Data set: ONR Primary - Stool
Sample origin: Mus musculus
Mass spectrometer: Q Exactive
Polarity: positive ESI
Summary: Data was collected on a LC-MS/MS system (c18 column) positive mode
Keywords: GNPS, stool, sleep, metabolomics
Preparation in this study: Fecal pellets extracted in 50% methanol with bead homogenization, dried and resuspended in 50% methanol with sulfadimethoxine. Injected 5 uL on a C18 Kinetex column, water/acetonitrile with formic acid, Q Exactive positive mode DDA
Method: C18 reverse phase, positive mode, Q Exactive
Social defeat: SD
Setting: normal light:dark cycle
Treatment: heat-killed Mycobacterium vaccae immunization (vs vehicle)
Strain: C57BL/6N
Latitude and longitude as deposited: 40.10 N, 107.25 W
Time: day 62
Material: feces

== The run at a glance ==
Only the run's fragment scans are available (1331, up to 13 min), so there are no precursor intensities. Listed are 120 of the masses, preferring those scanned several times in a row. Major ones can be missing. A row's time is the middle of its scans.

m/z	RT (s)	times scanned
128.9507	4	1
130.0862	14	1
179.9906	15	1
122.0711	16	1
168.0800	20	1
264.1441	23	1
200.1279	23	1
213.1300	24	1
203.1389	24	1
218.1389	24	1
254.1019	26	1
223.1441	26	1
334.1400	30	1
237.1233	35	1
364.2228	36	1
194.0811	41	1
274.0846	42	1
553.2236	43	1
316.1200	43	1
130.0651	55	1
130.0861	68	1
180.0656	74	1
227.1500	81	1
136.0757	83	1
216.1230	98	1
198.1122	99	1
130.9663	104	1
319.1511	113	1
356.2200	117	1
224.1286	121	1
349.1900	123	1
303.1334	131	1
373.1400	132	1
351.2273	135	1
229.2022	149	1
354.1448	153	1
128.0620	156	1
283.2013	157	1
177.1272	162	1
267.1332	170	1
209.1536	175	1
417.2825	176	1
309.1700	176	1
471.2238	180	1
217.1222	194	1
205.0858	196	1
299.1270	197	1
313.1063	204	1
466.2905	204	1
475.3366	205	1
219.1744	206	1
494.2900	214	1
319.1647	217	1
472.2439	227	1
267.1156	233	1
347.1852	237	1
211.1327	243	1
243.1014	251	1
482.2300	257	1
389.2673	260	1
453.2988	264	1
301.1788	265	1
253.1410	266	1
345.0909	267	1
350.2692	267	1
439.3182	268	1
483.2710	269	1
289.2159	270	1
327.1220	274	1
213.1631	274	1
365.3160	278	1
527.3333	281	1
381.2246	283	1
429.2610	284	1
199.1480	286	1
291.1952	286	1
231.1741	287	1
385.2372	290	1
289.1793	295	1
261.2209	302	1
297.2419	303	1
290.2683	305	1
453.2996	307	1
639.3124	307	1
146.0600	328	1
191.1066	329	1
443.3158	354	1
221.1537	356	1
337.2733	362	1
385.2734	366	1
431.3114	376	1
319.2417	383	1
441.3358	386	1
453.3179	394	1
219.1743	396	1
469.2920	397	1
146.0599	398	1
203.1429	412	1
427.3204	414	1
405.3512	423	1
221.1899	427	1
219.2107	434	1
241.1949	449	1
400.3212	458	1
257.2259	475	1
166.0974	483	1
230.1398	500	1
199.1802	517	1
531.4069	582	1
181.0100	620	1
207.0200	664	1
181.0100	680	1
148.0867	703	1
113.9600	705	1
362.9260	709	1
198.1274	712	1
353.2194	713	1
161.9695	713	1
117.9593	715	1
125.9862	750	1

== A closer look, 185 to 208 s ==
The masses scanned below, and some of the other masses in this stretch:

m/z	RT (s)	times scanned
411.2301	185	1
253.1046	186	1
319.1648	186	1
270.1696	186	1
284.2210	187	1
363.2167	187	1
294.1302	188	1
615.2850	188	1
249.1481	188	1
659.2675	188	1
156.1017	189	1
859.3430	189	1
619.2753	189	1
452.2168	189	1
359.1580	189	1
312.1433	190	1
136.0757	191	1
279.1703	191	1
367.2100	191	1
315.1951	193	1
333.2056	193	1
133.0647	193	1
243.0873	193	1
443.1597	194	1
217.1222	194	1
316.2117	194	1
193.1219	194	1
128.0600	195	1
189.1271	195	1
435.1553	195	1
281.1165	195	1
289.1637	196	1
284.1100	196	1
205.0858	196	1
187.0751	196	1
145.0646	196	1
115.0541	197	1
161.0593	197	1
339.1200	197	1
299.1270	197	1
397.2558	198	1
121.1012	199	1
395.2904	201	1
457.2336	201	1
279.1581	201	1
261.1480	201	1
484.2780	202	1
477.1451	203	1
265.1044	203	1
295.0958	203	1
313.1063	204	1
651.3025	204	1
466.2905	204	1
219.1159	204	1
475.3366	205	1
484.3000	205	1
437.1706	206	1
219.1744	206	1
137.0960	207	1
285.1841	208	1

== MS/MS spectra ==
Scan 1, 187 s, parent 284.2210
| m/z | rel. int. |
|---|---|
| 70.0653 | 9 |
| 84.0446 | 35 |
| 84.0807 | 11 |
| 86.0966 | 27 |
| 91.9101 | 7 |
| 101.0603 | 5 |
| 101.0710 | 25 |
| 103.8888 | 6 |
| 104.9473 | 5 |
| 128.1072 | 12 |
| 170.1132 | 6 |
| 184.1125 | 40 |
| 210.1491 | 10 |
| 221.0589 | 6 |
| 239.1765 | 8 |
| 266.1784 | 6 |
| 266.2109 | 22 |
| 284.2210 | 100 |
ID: Ion formula probably C16H30NO3+. A better scan would help confirm this.
Annotated peaks:
- 284.2210 precursor
- 266.2109 C16H28NO2+
- 210.1491 C12H20NO2+
- 128.1072 C7H14NO+
- 101.0603 C5H9O2+
- 86.0966 C5H12N+
- 84.0807 C5H10N+
- 84.0446 C4H6NO+
- 70.0653 C4H8N+

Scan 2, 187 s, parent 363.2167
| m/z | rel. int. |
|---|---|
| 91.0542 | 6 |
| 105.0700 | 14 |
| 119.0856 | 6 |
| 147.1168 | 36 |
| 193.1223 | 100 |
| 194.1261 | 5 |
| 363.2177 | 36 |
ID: Likely formula C21H30O5 ([M+H]+, ion C21H31O5+).
Annotated peaks:
- 363.2177 precursor
- 193.1223 C12H17O2+
- 147.1168 C11H15+
- 119.0856 C9H11+
- 105.0700 C8H9+
- 91.0542 C7H7+

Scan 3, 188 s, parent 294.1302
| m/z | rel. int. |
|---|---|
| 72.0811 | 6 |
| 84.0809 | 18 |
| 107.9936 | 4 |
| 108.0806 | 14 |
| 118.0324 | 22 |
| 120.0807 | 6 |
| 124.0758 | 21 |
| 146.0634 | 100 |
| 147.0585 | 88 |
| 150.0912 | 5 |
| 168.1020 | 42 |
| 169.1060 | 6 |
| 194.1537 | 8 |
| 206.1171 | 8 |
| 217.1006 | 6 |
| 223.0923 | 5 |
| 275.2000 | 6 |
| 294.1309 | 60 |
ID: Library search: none. Formula candidates: C11H24N3O2S2+ 0.35. Small ions: 150.0912 C9H12NO+, 124.0758 C7H10NO+, 120.0807 C8H10N+, 108.0806 C7H10N+, 84.0809 C5H10N+, 72.0811 C4H10N+.

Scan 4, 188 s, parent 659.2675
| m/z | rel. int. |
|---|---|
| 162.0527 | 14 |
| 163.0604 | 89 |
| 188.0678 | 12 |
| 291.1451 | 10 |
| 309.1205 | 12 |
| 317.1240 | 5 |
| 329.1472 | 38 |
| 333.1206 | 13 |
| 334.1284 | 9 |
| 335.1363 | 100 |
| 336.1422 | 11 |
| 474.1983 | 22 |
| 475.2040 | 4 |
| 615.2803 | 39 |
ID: Ion formula probably C33H40N4NaO9+. Likely class: Tetrapyrroles and derivatives.
Annotated peaks:
- 615.2803 C32H40N4NaO7+
- 474.1983 C25H29N3NaO5+
- 334.1284 C17H20NO6+
- 329.1472 C16H22N2NaO4+
- 188.0678 C9H11NNaO2+
- 163.0604 C6H11O5+
- 162.0527 C7H9NNaO2+

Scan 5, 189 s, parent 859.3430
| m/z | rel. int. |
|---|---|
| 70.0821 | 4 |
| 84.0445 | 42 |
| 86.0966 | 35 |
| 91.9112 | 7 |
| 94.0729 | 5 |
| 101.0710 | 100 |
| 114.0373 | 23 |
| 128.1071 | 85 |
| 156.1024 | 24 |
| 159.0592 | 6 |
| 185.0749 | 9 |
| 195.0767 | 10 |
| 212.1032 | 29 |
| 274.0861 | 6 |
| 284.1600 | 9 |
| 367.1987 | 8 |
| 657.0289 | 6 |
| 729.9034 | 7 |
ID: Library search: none. No confident formula. Small ions: 156.1024 C8H14NO2+, 128.1071 C7H14NO+, 101.0710 C4H9N2O+, 86.0966 C5H12N+, 84.0445 C4H6NO+.

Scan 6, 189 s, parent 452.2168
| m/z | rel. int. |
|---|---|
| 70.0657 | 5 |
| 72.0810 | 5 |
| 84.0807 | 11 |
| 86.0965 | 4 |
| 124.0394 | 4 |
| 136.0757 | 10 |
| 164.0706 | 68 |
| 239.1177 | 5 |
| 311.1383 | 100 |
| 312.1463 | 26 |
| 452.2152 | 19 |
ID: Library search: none. Formula candidates: C25H30N3O5+ 0.64. If right, neutral C25H29N3O5, [M+H]+. Under C25H30N3O5+: fragment formulas: 311.1383 C18H19N2O3+, 239.1177 C15H15N2O+, 164.0706 C9H10NO2+, 136.0757 C8H10NO+, 124.0394 C6H6NO2+, 86.0965 C5H12N+, 84.0807 C5H10N+, 72.0810 C4H10N+, 70.0657 C4H8N+.

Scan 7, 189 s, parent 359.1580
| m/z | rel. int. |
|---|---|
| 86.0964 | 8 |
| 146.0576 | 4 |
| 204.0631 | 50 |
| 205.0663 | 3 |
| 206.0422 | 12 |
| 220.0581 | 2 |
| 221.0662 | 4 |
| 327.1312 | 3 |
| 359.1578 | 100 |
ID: Ion formula probably C17H24N2NaO5+.
Annotated peaks:
- 359.1578 precursor
- 327.1312 C16H20N2NaO4+
- 220.0581 C9H11NNaO4+
- 206.0422 C8H9NNaO4+
- 204.0631 C9H11NNaO3+
- 146.0576 C7H9NNaO+
- 86.0964 C5H12N+

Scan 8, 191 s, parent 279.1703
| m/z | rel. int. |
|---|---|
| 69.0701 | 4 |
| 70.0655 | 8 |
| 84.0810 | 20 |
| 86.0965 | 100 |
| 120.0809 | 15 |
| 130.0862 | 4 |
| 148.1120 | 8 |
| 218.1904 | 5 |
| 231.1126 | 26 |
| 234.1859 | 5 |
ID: Tentatively H-Ile-Phe, CCC(C)C(N)C(=O)NC(Cc1ccccc1)C(=O)O or a related isomer (C15H22N2O3, [M+H]+). Likely class: Carboxylic acids and derivatives.
Chance of each structure for C15H22N2O3 [M+H]+:
- H-Ile-Phe, CCC(C)C(N)C(=O)NC(Cc1ccccc1)C(=O)O: 0.15
- H-Leu-Phe-OH, CC(C)CC(N)C(=O)NC(Cc1ccccc1)C(=O)O: 0.04
- not listed: 0.81
Annotated peaks:
- 231.1126 C13H15N2O2+
- 148.1120 C10H14N+
- 130.0862 C6H12NO2+
- 120.0809 C8H10N+
- 86.0965 C5H12N+
- 84.0810 C5H10N+
- 70.0655 C4H8N+
- 69.0701 C5H9+

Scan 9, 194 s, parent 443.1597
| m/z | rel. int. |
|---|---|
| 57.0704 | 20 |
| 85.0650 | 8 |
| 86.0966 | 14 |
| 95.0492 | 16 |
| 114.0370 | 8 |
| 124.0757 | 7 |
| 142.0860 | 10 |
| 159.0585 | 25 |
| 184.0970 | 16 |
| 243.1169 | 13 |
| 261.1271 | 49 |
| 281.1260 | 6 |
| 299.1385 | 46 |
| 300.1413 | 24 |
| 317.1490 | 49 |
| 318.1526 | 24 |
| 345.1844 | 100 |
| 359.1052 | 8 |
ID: Likely formula C16H31N2O8PS ([M+H]+, ion C16H32N2O8PS+). Likely class: Carboxylic acids and derivatives.
Annotated peaks:
- 359.1052 C11H24N2O7PS+
- 345.1844 C16H29N2O4S+
- 281.1260 C10H22N2O5P+
- 261.1271 C11H21N2O3S+
- 184.0970 C9H14NO3+
- 159.0585 C6H11N2OS+
- 142.0860 C7H12NO2+
- 124.0757 C7H10NO+
- 114.0370 C5H8NS+
- 95.0492 C6H7O+
- 86.0966 C5H12N+
- 85.0650 C5H9O+
- 57.0704 C4H9+

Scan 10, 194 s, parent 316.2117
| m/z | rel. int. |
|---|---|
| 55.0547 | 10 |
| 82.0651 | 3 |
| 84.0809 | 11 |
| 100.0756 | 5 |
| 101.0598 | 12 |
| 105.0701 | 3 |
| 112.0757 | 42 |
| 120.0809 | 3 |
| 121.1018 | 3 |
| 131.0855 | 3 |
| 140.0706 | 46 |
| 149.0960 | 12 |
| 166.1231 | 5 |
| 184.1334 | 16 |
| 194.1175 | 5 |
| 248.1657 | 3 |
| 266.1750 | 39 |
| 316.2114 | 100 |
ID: Likely formula C16H29NO5 ([M+H]+, ion C16H30NO5+).
Annotated peaks:
- 316.2114 precursor
- 266.1750 C15H24NO3+
- 248.1657 C15H22NO2+
- 184.1334 C10H18NO2+
- 166.1231 C10H16NO+
- 149.0960 C10H13O+
- 140.0706 C7H10NO2+
- 131.0855 C10H11+
- 121.1018 C9H13+
- 120.0809 C8H10N+
- 112.0757 C6H10NO+
- 105.0701 C8H9+
- 101.0598 C5H9O2+
- 100.0756 C5H10NO+
- 84.0809 C5H10N+
- 82.0651 C5H8N+
- 55.0547 C4H7+

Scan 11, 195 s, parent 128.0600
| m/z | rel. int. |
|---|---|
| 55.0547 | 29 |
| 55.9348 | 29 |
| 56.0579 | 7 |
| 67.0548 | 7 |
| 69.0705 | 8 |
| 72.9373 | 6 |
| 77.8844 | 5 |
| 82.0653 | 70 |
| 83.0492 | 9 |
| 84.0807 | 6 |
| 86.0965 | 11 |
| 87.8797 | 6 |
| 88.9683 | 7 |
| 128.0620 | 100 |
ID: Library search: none. No confident formula. Small ions: 83.0492 C5H7O+, 82.0653 C5H8N+, 67.0548 C5H7+, 55.0547 C4H7+.

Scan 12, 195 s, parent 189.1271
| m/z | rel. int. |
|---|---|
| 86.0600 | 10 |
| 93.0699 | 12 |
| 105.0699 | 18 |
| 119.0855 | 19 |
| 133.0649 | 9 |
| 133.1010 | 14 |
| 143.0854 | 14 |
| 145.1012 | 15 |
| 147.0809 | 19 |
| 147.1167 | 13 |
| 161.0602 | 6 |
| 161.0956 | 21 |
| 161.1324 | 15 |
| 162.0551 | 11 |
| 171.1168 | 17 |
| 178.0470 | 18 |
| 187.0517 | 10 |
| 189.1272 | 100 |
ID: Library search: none. No confident formula. Precursor loses H2O to 171.1168, CO to 161.1324, C2H4 to 161.0956, C3H6 to 147.0809. Small ions: 171.1168 C13H15+, 161.1324 C12H17+, 147.1167 C11H15+, 145.1012 C11H13+, 143.0854 C11H11+, 133.1010 C10H13+, 119.0855 C9H11+, 105.0699 C8H9+, 93.0699 C7H9+.

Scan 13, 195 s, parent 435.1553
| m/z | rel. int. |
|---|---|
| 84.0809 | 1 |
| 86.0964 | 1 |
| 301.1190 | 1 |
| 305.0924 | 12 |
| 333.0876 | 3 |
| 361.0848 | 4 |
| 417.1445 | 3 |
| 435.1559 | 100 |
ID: Likely formula C19H28N2O6S ([M+Na]+, ion C19H28N2NaO6S+).
Chance of each structure for C19H28N2O6S [M+Na]+:
- CC(C)(CO)C(O)C(=O)NCCC(=O)NCCSC(=O)C(O)c1ccccc1 (in silico): 0.17
- CC(C)(CO)C(O)C(=O)NCCC(=O)NCCSC(=O)Cc1ccc(O)cc1 (in silico): 0.05
- not listed: 0.78
Annotated peaks:
- 435.1559 precursor
- 417.1445 C19H26N2NaO5S+
- 333.0876 C14H18N2NaO4S+
- 305.0924 C13H18N2NaO3S+
- 86.0964 C5H12N+
- 84.0809 C5H10N+

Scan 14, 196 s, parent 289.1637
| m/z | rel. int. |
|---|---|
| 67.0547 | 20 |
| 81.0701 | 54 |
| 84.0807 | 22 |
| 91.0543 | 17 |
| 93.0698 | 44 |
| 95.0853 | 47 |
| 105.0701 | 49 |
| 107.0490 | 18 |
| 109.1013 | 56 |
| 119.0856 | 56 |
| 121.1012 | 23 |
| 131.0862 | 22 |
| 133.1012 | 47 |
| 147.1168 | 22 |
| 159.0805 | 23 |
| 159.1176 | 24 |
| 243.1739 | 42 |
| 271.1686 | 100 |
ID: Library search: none. No confident formula. Precursor loses C6H12O6 to 109.1013. Small ions: 159.1176 C12H15+, 147.1168 C11H15+, 133.1012 C10H13+, 131.0862 C10H11+, 121.1012 C9H13+, 119.0856 C9H11+, 109.1013 C8H13+, 107.0490 C7H7O+, 105.0701 C8H9+, 95.0853 C7H11+, 93.0698 C7H9+, 91.0543 C7H7+, 84.0807 C5H10N+, 81.0701 C6H9+, 67.0547 C5H7+.

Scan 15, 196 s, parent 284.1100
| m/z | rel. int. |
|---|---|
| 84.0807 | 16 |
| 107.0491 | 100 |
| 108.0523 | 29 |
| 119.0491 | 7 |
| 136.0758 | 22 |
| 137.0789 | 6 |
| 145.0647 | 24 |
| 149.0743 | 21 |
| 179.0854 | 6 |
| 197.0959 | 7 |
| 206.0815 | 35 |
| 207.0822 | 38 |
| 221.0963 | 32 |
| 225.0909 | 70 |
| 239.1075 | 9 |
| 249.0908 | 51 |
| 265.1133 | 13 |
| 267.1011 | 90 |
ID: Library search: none. No confident formula. Small ions: 107.0491 C7H7O+, 84.0807 C5H10N+.

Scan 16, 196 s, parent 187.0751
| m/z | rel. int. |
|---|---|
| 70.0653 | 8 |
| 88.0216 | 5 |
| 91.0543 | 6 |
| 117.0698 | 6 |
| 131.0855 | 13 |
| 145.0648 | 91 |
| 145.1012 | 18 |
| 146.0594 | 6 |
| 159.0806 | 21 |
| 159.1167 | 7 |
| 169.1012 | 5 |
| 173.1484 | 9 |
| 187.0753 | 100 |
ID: Ion formula probably C12H11O2+.
Annotated peaks:
- 187.0753 precursor
- 159.0806 C11H11O+
- 145.0648 C10H9O+
- 131.0855 C10H11+
- 117.0698 C9H9+
- 91.0543 C7H7+

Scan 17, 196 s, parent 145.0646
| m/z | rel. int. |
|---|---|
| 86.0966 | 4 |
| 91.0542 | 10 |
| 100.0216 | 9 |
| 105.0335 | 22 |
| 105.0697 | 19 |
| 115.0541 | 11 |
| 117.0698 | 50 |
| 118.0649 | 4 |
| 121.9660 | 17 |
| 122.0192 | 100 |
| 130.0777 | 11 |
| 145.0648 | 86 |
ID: Ion formula C10H9O+; adduct and structure open.

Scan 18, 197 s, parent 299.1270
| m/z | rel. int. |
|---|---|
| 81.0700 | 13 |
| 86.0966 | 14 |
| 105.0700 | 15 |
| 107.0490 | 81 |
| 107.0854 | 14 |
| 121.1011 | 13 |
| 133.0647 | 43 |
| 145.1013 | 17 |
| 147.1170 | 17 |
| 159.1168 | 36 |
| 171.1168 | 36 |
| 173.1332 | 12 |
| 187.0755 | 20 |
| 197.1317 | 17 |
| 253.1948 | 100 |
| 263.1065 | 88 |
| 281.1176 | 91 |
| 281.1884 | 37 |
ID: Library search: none. No confident formula. Precursor loses H2O to 281.1176, 2 H2O to 263.1065. Small ions: 173.1332 C13H17+, 171.1168 C13H15+, 159.1168 C12H15+, 147.1170 C11H15+, 145.1013 C11H13+, 121.1011 C9H13+, 107.0854 C8H11+, 107.0490 C7H7O+, 105.0700 C8H9+, 86.0966 C5H12N+, 81.0700 C6H9+.

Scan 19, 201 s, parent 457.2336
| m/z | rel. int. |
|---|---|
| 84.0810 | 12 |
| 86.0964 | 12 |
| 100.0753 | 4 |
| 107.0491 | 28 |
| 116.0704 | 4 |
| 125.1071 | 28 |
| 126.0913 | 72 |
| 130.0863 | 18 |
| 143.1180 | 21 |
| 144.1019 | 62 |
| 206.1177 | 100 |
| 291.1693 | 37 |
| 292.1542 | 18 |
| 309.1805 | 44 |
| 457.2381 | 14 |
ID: Ion formula probably C25H33N2O6+.
Chance of each structure for C25H32N2O6 [M+H]+:
- O=C(O)CCCN(CCCNC(=O)CCc1ccc(O)cc1)C(=O)CCc1ccc(O)cc1 (in silico): 0.12
- not listed: 0.88
Annotated peaks:
- 457.2381 precursor
- 309.1805 C16H25N2O4+
- 292.1542 C16H22NO4+
- 291.1693 C16H23N2O3+
- 206.1177 C12H16NO2+
- 144.1019 C7H14NO2+
- 143.1180 C7H15N2O+
- 130.0863 C6H12NO2+
- 126.0913 C7H12NO+
- 125.1071 C7H13N2+
- 116.0704 C5H10NO2+
- 107.0491 C7H7O+
- 100.0753 C5H10NO+
- 86.0964 C5H12N+
- 84.0810 C5H10N+

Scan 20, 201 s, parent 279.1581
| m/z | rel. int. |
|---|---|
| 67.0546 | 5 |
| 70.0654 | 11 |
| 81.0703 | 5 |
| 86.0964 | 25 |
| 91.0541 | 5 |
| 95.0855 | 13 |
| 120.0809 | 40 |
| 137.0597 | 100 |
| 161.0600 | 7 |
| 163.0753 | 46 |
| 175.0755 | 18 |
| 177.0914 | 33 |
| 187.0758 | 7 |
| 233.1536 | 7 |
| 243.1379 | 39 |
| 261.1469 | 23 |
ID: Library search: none. No confident formula. Precursor loses H2O to 261.1469, 2 H2O to 243.1379. Small ions: 120.0809 C8H10N+, 95.0855 C7H11+, 86.0964 C5H12N+, 70.0654 C4H8N+.

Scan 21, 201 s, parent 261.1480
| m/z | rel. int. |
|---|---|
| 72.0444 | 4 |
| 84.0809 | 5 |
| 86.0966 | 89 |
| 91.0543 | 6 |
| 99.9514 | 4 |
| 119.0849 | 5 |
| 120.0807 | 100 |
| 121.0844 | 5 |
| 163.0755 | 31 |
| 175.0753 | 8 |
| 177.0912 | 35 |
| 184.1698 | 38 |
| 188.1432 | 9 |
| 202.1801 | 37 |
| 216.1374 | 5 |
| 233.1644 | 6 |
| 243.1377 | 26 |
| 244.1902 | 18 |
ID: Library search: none. No confident formula. Precursor loses H2O to 243.1377. Small ions: 119.0849 C9H11+, 91.0543 C7H7+, 86.0966 C5H12N+, 84.0809 C5H10N+.

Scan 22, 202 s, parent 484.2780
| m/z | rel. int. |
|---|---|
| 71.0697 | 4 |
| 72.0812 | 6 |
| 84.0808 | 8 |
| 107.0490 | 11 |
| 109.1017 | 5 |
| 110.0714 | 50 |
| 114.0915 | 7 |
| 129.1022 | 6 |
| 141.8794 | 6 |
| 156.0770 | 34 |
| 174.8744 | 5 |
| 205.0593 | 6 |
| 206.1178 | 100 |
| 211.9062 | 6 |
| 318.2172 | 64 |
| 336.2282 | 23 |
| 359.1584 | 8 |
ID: Ion formula probably C27H38N3O5+. A better scan would help confirm this.
Chance of each structure for C27H37N3O5 [M+H]+:
- CC(=O)NCCCCN(CCCNC(=O)CCc1ccc(O)cc1)C(=O)CCc1ccc(O)cc1: 0.34
- not listed: 0.66
Annotated peaks:
- 336.2282 C18H30N3O3+
- 318.2172 C18H28N3O2+
- 206.1178 C12H16NO2+
- 156.0770 C6H10N3O2+
- 129.1022 C6H13N2O+
- 114.0915 C6H12NO+
- 110.0714 C5H8N3+
- 109.1017 C8H13+
- 107.0490 C7H7O+
- 84.0808 C5H10N+
- 72.0812 C4H10N+

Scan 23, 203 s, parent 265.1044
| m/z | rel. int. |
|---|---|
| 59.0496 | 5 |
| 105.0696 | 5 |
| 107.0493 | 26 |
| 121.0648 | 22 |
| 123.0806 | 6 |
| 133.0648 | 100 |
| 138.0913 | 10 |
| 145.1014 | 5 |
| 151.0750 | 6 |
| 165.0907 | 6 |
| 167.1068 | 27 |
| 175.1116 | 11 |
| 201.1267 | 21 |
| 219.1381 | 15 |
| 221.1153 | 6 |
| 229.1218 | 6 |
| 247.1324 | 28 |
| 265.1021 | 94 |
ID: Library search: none. No confident formula. Small ions: 123.0806 C8H11O+, 121.0648 C8H9O+, 107.0493 C7H7O+, 105.0696 C8H9+, 59.0496 C3H7O+.

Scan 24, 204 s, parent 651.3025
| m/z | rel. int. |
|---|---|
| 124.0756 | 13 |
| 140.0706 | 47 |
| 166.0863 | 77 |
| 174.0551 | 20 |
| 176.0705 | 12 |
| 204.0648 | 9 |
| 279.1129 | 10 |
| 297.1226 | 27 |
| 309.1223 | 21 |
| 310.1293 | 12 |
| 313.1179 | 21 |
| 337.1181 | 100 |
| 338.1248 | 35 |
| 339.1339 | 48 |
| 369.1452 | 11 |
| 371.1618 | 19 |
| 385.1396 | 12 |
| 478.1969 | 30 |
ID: Likely formula C34H42N4O9 ([M+H]+, ion C34H43N4O9+).
Annotated peaks:
- 478.1969 C26H28N3O6+
- 385.1396 C20H21N2O6+
- 371.1618 C20H23N2O5+
- 369.1452 C20H21N2O5+
- 339.1339 C19H19N2O4+
- 338.1248 C16H20NO7+
- 337.1181 C19H17N2O4+
- 313.1179 C17H17N2O4+
- 310.1293 C15H20NO6+
- 309.1223 C18H17N2O3+
- 297.1226 C17H17N2O3+
- 279.1129 C17H15N2O2+
- 204.0648 C11H10NO3+
- 176.0705 C10H10NO2+
- 174.0551 C10H8NO2+
- 166.0863 C9H12NO2+
- 140.0706 C7H10NO2+
- 124.0756 C7H10NO+

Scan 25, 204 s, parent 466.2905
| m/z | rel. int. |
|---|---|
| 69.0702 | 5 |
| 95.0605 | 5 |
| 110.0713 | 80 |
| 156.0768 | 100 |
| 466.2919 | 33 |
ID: Ion formula probably C24H40N3O6+. Likely class: Carboxylic acids and derivatives.
Annotated peaks:
- 466.2919 precursor
- 156.0768 C6H10N3O2+
- 110.0713 C5H8N3+
- 95.0605 C5H7N2+
- 69.0702 C5H9+

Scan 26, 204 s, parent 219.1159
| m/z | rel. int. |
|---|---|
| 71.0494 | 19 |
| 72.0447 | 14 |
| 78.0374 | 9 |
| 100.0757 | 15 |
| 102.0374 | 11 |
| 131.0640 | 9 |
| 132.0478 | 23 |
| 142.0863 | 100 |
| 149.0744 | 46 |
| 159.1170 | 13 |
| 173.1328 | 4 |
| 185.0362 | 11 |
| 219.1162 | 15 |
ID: [M+H]+ of C9H18N2O2S; best candidate, uncertain: N-[3-oxo-3-(2-sulfanylethylamino)propyl]butanamide, CCCC(=O)NCCC(=O)NCCS.
Chance of each structure for C9H18N2O2S [M+H]+:
- N-[3-oxo-3-(2-sulfanylethylamino)propyl]butanamide, CCCC(=O)NCCC(=O)NCCS: 0.59
- not listed: 0.41
Annotated peaks:
- 219.1162 precursor
- 149.0744 C5H13N2OS+
- 142.0863 C7H12NO2+
- 132.0478 C5H10NOS+
- 131.0640 C5H11N2S+
- 102.0374 C4H8NS+
- 100.0757 C5H10NO+
- 78.0374 C2H8NS+
- 72.0447 C3H6NO+
- 71.0494 C4H7O+

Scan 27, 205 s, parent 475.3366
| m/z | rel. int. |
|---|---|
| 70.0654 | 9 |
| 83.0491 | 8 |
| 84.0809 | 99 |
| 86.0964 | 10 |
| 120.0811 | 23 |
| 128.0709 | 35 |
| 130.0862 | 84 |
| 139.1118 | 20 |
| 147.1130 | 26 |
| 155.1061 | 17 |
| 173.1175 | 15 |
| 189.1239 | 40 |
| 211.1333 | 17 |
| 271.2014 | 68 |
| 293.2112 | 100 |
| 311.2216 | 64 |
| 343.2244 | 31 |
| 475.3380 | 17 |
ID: Ion formula probably C24H47N2O7+.
Annotated peaks:
- 475.3380 precursor
- 311.2216 C18H31O4+
- 271.2014 C14H27N2O3+
- 211.1333 C12H19O3+
- 189.1239 C8H17N2O3+
- 173.1175 C9H17O3+
- 155.1061 C9H15O2+
- 147.1130 C6H15N2O2+
- 139.1118 C9H15O+
- 130.0862 C6H12NO2+
- 128.0709 C6H10NO2+
- 120.0811 C8H10N+
- 86.0964 C5H12N+
- 84.0809 C5H10N+
- 83.0491 C5H7O+
- 70.0654 C4H8N+

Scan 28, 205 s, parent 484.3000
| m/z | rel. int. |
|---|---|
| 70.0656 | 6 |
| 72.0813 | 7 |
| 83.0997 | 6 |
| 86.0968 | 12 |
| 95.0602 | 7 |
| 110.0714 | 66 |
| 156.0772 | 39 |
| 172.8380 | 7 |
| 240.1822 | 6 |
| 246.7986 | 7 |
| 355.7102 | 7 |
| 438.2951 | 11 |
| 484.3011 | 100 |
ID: Likely formula C24H41N3O7 ([M+H]+, ion C24H42N3O7+). Likely class: Carboxylic acids and derivatives.
Chance of each structure for C24H41N3O7 [M+H]+:
- CC(CCCCCCCCCC(=O)NC(Cc1cnc[nH]1)C(=O)O)OC1OC(C)C(O)CC1O (in silico): 0.11
- not listed: 0.89
Annotated peaks:
- 484.3011 precursor
- 438.2951 C23H40N3O5+
- 156.0772 C6H10N3O2+
- 110.0714 C5H8N3+
- 95.0602 C5H7N2+
- 86.0968 C5H12N+
- 72.0813 C4H10N+
- 70.0656 C4H8N+

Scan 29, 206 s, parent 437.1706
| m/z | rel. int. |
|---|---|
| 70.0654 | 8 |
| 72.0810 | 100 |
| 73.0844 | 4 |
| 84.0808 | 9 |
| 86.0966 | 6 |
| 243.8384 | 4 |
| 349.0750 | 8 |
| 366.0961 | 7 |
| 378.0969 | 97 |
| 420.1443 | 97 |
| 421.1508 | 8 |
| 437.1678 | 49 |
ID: Ion formula probably C24H25N2O6+.
Annotated peaks:
- 437.1678 precursor
- 420.1443 C24H22NO6+
- 378.0969 C21H16NO6+
- 366.0961 C20H16NO6+
- 86.0966 C5H12N+
- 84.0808 C5H10N+
- 72.0810 C4H10N+
- 70.0654 C4H8N+

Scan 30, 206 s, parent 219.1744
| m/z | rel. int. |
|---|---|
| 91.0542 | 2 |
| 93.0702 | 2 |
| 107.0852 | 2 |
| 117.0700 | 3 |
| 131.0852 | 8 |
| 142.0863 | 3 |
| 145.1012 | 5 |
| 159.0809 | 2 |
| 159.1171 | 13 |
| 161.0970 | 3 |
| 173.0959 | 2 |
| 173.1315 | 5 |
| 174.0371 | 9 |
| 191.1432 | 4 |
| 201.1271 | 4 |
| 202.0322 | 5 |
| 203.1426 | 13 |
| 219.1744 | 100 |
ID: Ion formula C15H23O+; adduct and structure open.
Annotated peaks:
- 219.1744 precursor
- 203.1426 C14H19O+
- 191.1432 C13H19O+
- 161.0970 C11H13O+
- 159.1171 C12H15+
- 145.1012 C11H13+
- 131.0852 C10H11+
- 117.0700 C9H9+
- 107.0852 C8H11+
- 93.0702 C7H9+
- 91.0542 C7H7+

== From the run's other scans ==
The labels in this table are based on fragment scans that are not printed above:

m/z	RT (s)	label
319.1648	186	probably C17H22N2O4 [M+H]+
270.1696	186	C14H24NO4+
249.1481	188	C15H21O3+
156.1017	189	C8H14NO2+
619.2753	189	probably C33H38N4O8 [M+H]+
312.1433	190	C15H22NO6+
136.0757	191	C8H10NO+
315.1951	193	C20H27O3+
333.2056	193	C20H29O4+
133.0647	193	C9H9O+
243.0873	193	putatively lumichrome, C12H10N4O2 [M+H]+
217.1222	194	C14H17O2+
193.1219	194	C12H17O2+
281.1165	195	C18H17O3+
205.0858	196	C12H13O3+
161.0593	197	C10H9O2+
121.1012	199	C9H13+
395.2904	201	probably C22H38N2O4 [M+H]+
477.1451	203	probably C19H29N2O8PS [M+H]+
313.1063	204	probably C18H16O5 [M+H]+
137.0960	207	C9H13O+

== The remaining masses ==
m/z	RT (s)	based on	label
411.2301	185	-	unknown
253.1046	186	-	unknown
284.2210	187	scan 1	tentatively C16H30NO3+
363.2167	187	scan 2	probably C21H30O5 [M+H]+
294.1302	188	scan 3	unknown
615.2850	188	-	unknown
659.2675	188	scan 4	tentatively C33H40N4NaO9+
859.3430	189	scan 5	unknown
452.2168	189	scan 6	unknown
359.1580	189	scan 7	tentatively C17H24N2NaO5+
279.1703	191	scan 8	tentatively H-Ile-Phe or an isomer, C15H22N2O3 [M+H]+
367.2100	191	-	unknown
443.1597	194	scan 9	probably C16H31N2O8PS [M+H]+
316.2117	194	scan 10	probably C16H29NO5 [M+H]+
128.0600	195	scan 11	unknown
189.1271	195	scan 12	unknown
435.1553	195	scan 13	probably C19H28N2O6S [M+Na]+
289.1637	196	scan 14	unknown
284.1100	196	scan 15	unknown
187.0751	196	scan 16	tentatively C12H11O2+
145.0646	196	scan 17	probably C10H9O+
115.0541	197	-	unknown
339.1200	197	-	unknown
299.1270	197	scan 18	unknown
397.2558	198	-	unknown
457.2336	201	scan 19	tentatively C25H33N2O6+
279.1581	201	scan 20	unknown
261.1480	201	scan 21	unknown
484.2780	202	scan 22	tentatively C27H38N3O5+
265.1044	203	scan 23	unknown
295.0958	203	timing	probably [M+H-H2O]+ of the molecule that gives 313.1063 (C18H16O5)
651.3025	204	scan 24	probably C34H42N4O9 [M+H]+
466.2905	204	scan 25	tentatively C24H40N3O6+
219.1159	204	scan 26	tentatively N-[3-oxo-3-(2-sulfanylethylamino)propyl]butanamide, C9H18N2O2S [M+H]+
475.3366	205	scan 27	tentatively C24H47N2O7+
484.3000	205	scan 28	probably C24H41N3O7 [M+H]+
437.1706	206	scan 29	tentatively C24H25N2O6+
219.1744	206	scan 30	C15H23O+
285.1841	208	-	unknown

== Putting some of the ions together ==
- At 204 s, 2 masses probably come from one molecule, C18H16O5: 313.1063 [M+H]+ and 295.0958 [M+H-H2O]+.